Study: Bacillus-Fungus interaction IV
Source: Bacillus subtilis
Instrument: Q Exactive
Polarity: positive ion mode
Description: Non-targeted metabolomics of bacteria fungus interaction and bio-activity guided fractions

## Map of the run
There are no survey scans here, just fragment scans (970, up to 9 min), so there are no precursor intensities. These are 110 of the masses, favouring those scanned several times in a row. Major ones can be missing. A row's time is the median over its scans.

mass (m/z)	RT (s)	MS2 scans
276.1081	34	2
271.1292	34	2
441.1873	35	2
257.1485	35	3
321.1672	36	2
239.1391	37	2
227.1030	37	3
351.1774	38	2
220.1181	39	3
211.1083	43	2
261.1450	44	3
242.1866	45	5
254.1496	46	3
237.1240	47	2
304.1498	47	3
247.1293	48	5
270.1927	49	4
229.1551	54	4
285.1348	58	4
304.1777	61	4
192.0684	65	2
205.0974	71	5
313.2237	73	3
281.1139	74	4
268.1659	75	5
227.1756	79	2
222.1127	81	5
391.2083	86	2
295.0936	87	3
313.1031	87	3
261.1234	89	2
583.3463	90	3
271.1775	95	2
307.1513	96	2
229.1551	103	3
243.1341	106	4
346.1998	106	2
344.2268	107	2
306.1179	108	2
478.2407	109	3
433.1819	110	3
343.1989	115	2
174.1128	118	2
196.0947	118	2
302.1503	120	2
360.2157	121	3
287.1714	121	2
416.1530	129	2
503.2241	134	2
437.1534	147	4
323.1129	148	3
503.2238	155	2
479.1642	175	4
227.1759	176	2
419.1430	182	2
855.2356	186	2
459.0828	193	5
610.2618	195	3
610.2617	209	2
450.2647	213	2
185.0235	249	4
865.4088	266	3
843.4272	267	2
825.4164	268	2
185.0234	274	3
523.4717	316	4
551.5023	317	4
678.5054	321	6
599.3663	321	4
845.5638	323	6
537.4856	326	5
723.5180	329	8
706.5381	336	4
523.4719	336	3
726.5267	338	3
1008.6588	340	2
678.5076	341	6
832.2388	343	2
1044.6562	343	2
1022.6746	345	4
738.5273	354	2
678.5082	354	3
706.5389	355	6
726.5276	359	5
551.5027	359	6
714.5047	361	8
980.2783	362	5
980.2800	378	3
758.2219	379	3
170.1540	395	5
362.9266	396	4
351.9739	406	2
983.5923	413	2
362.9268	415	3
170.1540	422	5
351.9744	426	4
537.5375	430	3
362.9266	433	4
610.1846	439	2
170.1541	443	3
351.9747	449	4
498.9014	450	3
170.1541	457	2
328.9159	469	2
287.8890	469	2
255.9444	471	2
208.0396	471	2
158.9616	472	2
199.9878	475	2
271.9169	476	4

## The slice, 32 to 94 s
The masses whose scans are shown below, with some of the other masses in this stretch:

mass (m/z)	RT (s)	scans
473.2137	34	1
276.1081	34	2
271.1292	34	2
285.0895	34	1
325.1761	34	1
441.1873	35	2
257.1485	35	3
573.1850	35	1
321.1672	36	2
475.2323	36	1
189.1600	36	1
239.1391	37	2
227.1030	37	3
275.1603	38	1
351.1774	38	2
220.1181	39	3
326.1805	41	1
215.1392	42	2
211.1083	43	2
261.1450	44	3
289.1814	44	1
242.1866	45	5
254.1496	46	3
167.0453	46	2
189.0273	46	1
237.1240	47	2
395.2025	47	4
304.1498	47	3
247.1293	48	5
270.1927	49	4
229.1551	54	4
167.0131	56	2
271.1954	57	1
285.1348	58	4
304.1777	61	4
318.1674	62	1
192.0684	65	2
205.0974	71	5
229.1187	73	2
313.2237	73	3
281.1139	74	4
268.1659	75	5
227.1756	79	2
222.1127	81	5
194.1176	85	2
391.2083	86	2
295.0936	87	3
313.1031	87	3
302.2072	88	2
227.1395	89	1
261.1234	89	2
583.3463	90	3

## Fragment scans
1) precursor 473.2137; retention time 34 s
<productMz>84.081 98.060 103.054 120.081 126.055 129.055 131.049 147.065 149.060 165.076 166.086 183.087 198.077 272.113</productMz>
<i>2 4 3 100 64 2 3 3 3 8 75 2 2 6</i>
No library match. Tentative formulas, best first: C21H33N2O10+, score 0.50. Small ions: 126.055 C6H8NO2+, 120.081 C8H10N+. Possible markers: 120.081 (phenylalanine immonium).

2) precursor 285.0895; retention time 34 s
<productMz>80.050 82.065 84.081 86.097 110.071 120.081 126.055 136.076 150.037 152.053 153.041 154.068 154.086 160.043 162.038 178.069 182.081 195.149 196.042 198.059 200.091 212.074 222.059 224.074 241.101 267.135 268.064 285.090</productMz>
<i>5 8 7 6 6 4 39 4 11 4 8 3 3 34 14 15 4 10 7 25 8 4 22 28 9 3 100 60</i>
Best ion formula, uncertain: C12H17N2O4S+. Confidence 0.76.
Peak formulas, by exact mass:
- 80.050 = C5H6N+
- 82.065 = C5H8N+
- 84.081 = C5H10N+
- 86.097 = C5H12N+
- 120.081 = C8H10N+
- 126.055 = C6H8NO2+
- 150.037 = C8H8NS+
- 152.053 = C8H10NS+
- 160.043 = C6H10NO2S+
- 162.038 = C9H8NS+
- 178.069 = C10H12NS+
- 182.081 = C9H12NO3+
- 196.042 = C9H10NO2S+
- 198.059 = C9H12NO2S+
- 200.091 = C9H14NO4+
- 222.059 = C11H12NO2S+
- 224.074 = C11H14NO2S+
- 241.101 = C11H17N2O2S+
- 268.064 = C12H14NO4S+
- 285.090 = C12H17N2O4S+ precursor

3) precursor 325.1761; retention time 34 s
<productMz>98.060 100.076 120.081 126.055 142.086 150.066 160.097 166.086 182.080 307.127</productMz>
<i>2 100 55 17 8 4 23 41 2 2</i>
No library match. Tentative formulas, best first: C16H25N2O5+, score 0.79. Top candidate: [M+H]+ of C16H24N2O5. Under C16H25N2O5+: assigned product ions: 166.086 C9H12NO2+, 160.097 C7H14NO3+, 142.086 C7H12NO2+, 126.055 C6H8NO2+, 120.081 C8H10N+, 100.076 C5H10NO+.

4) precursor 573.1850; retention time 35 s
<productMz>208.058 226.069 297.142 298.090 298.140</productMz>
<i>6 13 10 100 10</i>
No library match. Tentative formulas, best first: C29H30N2NaO9+, score 0.13.

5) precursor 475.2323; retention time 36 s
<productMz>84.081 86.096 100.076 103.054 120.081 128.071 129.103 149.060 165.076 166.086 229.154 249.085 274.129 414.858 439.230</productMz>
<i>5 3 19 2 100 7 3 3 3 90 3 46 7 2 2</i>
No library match. No confident formula. Small ions: 120.081 C8H10N+, 100.076 C5H10NO+. Possible markers: 120.081 (phenylalanine immonium).

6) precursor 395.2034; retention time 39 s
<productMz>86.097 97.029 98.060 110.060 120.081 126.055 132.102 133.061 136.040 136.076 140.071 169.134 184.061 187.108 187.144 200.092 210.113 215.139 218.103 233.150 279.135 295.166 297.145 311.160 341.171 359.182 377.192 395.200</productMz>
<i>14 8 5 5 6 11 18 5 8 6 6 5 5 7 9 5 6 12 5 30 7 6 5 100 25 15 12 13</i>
Likely formula C16H30N2O9 ([M+H]+, ion C16H31N2O9+). Confidence 0.85. Class: Carboxylic acids and derivatives.
Peak formulas, by exact mass:
- 86.097 = C5H12N+
- 97.029 = C5H5O2+
- 98.060 = C5H8NO+
- 110.060 = C6H8NO+
- 120.081 = C8H10N+
- 126.055 = C6H8NO2+
- 132.102 = C6H14NO2+
- 133.061 = C4H9N2O3+
- 136.040 = C7H6NO2+
- 136.076 = C8H10NO+
- 140.071 = C7H10NO2+
- 169.134 = C9H17N2O+
- 184.061 = C8H10NO4+
- 187.108 = C8H15N2O3+
- 187.144 = C9H19N2O2+
- 200.092 = C9H14NO4+
- 210.113 = C11H16NO3+
- 215.139 = C10H19N2O3+
- 218.103 = C9H16NO5+
- 233.150 = C10H21N2O4+
- 279.135 = C14H19N2O4+
- 295.166 = C15H23N2O4+
- 297.145 = C14H21N2O5+
- 311.160 = C15H23N2O5+
- 341.171 = C16H25N2O6+
- 359.182 = C16H27N2O7+
- 377.192 = C16H29N2O8+
- 395.200 = C16H31N2O9+ precursor

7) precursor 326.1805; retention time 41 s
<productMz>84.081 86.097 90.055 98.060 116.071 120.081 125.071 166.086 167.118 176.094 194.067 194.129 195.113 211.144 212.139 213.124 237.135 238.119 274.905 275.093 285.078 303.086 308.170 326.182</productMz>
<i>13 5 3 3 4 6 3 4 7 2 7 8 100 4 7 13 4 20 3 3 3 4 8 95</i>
Best ion formula, uncertain: C14H24N5O4+. Confidence 0.73.
Peak formulas, by exact mass:
- 84.081 = C5H10N+
- 86.097 = C5H12N+
- 120.081 = C8H10N+
- 167.118 = C9H15N2O+
- 194.067 = C7H8N5O2+
- 194.129 = C10H16N3O+
- 195.113 = C10H15N2O2+
- 212.139 = C10H18N3O2+
- 213.124 = C10H17N2O3+
- 238.119 = C11H16N3O3+
- 326.182 = C14H24N5O4+ precursor

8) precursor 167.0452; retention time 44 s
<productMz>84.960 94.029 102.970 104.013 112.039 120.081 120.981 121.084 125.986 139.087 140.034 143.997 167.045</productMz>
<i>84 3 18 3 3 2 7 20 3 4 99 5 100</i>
Likely formula C7H6N2O3 ([M+H]+, ion C7H7N2O3+).

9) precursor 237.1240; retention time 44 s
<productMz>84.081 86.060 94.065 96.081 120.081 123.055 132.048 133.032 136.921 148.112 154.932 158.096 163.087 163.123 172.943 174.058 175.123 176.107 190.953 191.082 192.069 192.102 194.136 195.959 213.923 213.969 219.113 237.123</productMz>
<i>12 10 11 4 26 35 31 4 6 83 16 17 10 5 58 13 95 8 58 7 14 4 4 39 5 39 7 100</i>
Ion formula C12H17N2O3+; adduct and structure open. This scan alone may not settle the call. Confidence 0.97.
Peak formulas, by exact mass:
- 84.081 = C5H10N+
- 86.060 = C4H8NO+
- 94.065 = C6H8N+
- 96.081 = C6H10N+
- 120.081 = C8H10N+
- 123.055 = C6H7N2O+
- 148.112 = C10H14N+
- 158.096 = C11H12N+
- 163.087 = C9H11N2O+
- 163.123 = C10H15N2+
- 175.123 = C11H15N2+
- 176.107 = C11H14NO+
- 191.082 = C10H11N2O2+
- 219.113 = C12H15N2O2+
- 237.123 = C12H17N2O3+ precursor
Possible structures for C12H17N2O3 [M]+ (probability):
- NC(=O)c1ccc[n+](CCCCCC(=O)O)c1 (in silico) (0.11)
- not listed (0.89)

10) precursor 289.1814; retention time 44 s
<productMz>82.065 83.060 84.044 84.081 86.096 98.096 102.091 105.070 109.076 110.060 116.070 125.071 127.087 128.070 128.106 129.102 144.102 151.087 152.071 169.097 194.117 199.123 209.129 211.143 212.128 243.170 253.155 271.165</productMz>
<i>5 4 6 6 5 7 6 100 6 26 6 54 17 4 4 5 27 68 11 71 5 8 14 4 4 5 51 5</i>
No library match. No confident formula. Small ions: 105.070 C8H9+, 84.081 C5H10N+, 84.044 C4H6NO+.

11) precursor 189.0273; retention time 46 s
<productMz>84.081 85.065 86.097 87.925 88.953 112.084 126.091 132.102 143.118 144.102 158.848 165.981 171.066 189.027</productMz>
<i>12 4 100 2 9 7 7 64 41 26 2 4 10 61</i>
Appears at about the same time as scan 8, and together they fit one molecule, C7H6N2O3, as [M+H]+ there and [M+Na]+ here. The ion is then C7H6N2NaO3+.

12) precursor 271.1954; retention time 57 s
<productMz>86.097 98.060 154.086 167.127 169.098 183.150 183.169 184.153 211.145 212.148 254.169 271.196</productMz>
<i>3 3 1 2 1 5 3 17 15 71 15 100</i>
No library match. Tentative formulas, best first: C13H27N4S+, score 0.62. Top candidate: [M+H]+ of C13H26N4S. Under C13H27N4S+: peaks explained: 254.169 C13H24N3S+, 212.148 C12H22NS+. Mass differences fit NH3 to 254.169.

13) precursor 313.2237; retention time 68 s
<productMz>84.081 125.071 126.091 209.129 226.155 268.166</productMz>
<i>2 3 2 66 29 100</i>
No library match. Tentative formulas, best first: C15H29N4O3+, score 0.75. Top candidate: [M+H]+ of C15H28N4O3. Under C15H29N4O3+: peaks explained: 268.166 C13H22N3O3+, 226.155 C11H20N3O2+, 209.129 C11H17N2O2+. Mass differences fit C2H7N to 268.166.

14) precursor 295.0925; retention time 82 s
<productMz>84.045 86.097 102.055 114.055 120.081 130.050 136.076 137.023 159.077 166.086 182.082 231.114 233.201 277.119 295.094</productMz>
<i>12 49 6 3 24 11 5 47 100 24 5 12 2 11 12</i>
Best ion formula, uncertain: C13H15N2O6+. This scan alone may not settle the call. Confidence 0.81.
Peak formulas, by exact mass:
- 84.045 = C4H6NO+
- 102.055 = C4H8NO2+
- 120.081 = C8H10N+
- 130.050 = C5H8NO3+
- 136.076 = C8H10NO+
- 137.023 = C7H5O3+
- 159.077 = C6H11N2O3+
- 166.086 = C9H12NO2+
- 182.082 = C9H12NO3+
- 295.094 = C13H15N2O6+ precursor

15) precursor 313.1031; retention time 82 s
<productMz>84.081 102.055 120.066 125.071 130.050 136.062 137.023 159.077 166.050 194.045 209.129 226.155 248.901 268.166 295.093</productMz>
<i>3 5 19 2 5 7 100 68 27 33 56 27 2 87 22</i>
[M+H]+ of C13H16N2O7; a weak lead is CC(O)C(NC(=O)CNC(=O)c1cccc(O)c1O)C(=O)O or something close to it. Confidence 0.55. Class: Carboxylic acids and derivatives.
Peak formulas, by exact mass:
- 102.055 = C4H8NO2+
- 120.066 = C4H10NO3+
- 130.050 = C5H8NO3+
- 137.023 = C7H5O3+
- 159.077 = C6H11N2O3+
- 166.050 = C8H8NO3+
- 194.045 = C9H8NO4+
- 295.093 = C13H15N2O6+

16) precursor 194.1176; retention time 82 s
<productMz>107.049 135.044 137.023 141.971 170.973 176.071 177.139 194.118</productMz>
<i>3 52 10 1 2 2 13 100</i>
Ion formula C11H16NO2+; adduct and structure open. This scan alone may not settle the call. Confidence 0.96.
Peak formulas, by exact mass:
- 107.049 = C7H7O+
- 135.044 = C8H7O2+
- 194.118 = C11H16NO2+ precursor

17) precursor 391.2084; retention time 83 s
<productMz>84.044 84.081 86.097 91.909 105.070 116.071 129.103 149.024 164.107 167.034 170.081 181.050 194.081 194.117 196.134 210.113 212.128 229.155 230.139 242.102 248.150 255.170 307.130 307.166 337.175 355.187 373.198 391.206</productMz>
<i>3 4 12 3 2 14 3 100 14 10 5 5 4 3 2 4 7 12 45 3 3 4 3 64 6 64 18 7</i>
Best ion formula, uncertain: C17H31N2O8+. Confidence 0.68.
Peak formulas, by exact mass:
- 84.081 = C5H10N+
- 86.097 = C5H12N+
- 116.071 = C5H10NO2+
- 149.024 = C8H5O3+
- 164.107 = C10H14NO+
- 167.034 = C8H7O4+
- 170.081 = C8H12NO3+
- 181.050 = C9H9O4+
- 194.081 = C10H12NO3+
- 212.128 = C11H18NO3+
- 229.155 = C11H21N2O3+
- 230.139 = C11H20NO4+
- 307.166 = C16H23N2O4+
- 337.175 = C17H25N2O5+
- 355.187 = C17H27N2O6+
- 373.198 = C17H29N2O7+
- 391.206 = C17H31N2O8+ precursor

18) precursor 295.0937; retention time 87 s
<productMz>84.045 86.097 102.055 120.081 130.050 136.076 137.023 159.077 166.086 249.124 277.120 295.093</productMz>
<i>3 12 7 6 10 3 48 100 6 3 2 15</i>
Elutes with scan 15, and together they fit one molecule, C13H16N2O7, as [M+H]+ there and [M+H-H2O]+ here. That would make the ion C13H15N2O6+.
Peak formulas, by exact mass:
- 102.055 = C4H8NO2+
- 120.081 = C8H10N+
- 130.050 = C5H8NO3+
- 137.023 = C7H5O3+
- 159.077 = C6H11N2O3+
- 166.086 = C9H12NO2+
- 295.093 = C13H15N2O6+ precursor

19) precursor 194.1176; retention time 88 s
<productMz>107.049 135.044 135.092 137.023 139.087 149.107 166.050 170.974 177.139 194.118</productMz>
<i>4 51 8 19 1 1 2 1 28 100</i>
Ion formula C11H16NO2+; adduct and structure open. This scan alone may not settle the call.

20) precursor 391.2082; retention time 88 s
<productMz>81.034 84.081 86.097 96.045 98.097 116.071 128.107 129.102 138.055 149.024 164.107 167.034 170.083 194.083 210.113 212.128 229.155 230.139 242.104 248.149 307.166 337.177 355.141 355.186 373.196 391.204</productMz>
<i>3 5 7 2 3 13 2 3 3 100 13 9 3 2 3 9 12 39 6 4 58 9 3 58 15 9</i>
Best ion formula, uncertain: C17H31N2O8+. Confidence 0.68.
Peak formulas, by exact mass:
- 84.081 = C5H10N+
- 86.097 = C5H12N+
- 116.071 = C5H10NO2+
- 149.024 = C8H5O3+
- 164.107 = C10H14NO+
- 167.034 = C8H7O4+
- 212.128 = C11H18NO3+
- 229.155 = C11H21N2O3+
- 230.139 = C11H20NO4+
- 307.166 = C16H23N2O4+
- 337.177 = C17H25N2O5+
- 355.186 = C17H27N2O6+
- 373.196 = C17H29N2O7+
- 391.204 = C17H31N2O8+ precursor

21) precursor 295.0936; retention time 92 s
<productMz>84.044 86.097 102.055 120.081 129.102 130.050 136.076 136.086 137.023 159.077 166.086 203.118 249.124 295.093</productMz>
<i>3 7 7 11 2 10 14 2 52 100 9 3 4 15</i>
Comes out with scan 15, and the two masses fit one molecule, C13H16N2O7, as [M+H]+ there and [M+H-H2O]+ here. So this ion is probably C13H15N2O6+.
Peak formulas, by exact mass:
- 102.055 = C4H8NO2+
- 120.081 = C8H10N+
- 130.050 = C5H8NO3+
- 136.076 = C8H10NO+
- 137.023 = C7H5O3+
- 159.077 = C6H11N2O3+
- 166.086 = C9H12NO2+
- 295.093 = C13H15N2O6+ precursor

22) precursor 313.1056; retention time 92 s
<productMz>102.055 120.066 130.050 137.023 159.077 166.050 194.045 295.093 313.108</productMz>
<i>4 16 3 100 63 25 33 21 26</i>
[M+H]+ of C13H16N2O7; a weak lead is CC(O)C(NC(=O)CNC(=O)c1cccc(O)c1O)C(=O)O or something close to it. Confidence 0.60. Class: Carboxylic acids and derivatives.
Peak formulas, by exact mass:
- 120.066 = C4H10NO3+
- 137.023 = C7H5O3+
- 159.077 = C6H11N2O3+
- 166.050 = C8H8NO3+
- 194.045 = C9H8NO4+
- 295.093 = C13H15N2O6+

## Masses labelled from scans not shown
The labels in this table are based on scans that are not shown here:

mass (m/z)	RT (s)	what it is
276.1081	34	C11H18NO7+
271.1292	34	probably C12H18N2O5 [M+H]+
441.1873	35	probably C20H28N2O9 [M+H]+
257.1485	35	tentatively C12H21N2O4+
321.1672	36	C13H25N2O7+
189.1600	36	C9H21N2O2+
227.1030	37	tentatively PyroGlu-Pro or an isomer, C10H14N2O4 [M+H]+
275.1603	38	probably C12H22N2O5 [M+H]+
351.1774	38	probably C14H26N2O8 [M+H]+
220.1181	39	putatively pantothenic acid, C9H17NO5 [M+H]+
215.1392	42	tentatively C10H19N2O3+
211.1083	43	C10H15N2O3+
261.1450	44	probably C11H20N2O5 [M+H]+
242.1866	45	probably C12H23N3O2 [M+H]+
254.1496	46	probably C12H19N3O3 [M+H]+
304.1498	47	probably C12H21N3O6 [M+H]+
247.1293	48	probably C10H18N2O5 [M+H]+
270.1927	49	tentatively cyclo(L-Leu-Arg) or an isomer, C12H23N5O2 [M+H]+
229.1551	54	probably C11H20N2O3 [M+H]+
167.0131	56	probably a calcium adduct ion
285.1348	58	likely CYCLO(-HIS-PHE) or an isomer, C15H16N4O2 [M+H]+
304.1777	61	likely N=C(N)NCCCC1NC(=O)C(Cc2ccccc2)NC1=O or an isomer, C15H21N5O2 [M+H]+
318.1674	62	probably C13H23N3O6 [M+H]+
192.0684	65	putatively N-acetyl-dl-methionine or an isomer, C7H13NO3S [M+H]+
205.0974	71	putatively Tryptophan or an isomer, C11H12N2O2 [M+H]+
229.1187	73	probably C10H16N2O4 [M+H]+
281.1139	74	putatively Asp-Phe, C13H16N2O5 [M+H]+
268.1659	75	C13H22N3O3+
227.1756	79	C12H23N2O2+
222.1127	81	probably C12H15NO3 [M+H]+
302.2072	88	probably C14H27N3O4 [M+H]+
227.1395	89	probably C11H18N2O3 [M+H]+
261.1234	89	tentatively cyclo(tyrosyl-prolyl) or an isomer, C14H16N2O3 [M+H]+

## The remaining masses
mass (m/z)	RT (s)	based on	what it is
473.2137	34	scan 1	unknown
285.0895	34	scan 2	tentatively C12H17N2O4S+
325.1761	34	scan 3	unknown
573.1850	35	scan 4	unknown
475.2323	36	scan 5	unknown
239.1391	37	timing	probably [M+H-2H2O]+ of the molecule that gives 275.1603 (C12H22N2O5)
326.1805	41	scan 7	tentatively C14H24N5O4+
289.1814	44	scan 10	unknown
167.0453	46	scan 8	probably C7H6N2O3 [M+H]+
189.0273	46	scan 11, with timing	probably [M+Na]+ of the molecule that gives 167.0453 (C7H6N2O3)
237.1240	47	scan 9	probably C12H17N2O3+
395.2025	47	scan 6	probably C16H30N2O9 [M+H]+
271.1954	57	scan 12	unknown
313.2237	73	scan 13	unknown
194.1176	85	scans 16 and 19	probably C11H16NO2+
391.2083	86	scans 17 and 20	tentatively C17H31N2O8+
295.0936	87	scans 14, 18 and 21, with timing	probably [M+H-H2O]+ of the molecule that gives 313.1031 (tentatively CC(O)C(NC(=O)CNC(=O)c1cccc(O)c1O)C(=O)O or an isomer)
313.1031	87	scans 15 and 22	tentatively CC(O)C(NC(=O)CNC(=O)c1cccc(O)c1O)C(=O)O or an isomer, C13H16N2O7 [M+H]+
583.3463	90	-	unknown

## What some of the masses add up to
- At 38 s, 2 masses probably come from one molecule, C12H22N2O5: 275.1603 [M+H]+ and 239.1391 [M+H-2H2O]+.
- At 46 s, 2 masses probably come from one molecule, C7H6N2O3: 167.0453 [M+H]+ and 189.0273 [M+Na]+.
- At 87 s, 2 masses probably come from one molecule, tentatively CC(O)C(NC(=O)CNC(=O)c1cccc(O)c1O)C(=O)O or an isomer (C13H16N2O7): 313.1031 [M+H]+ and 295.0936 [M+H-H2O]+.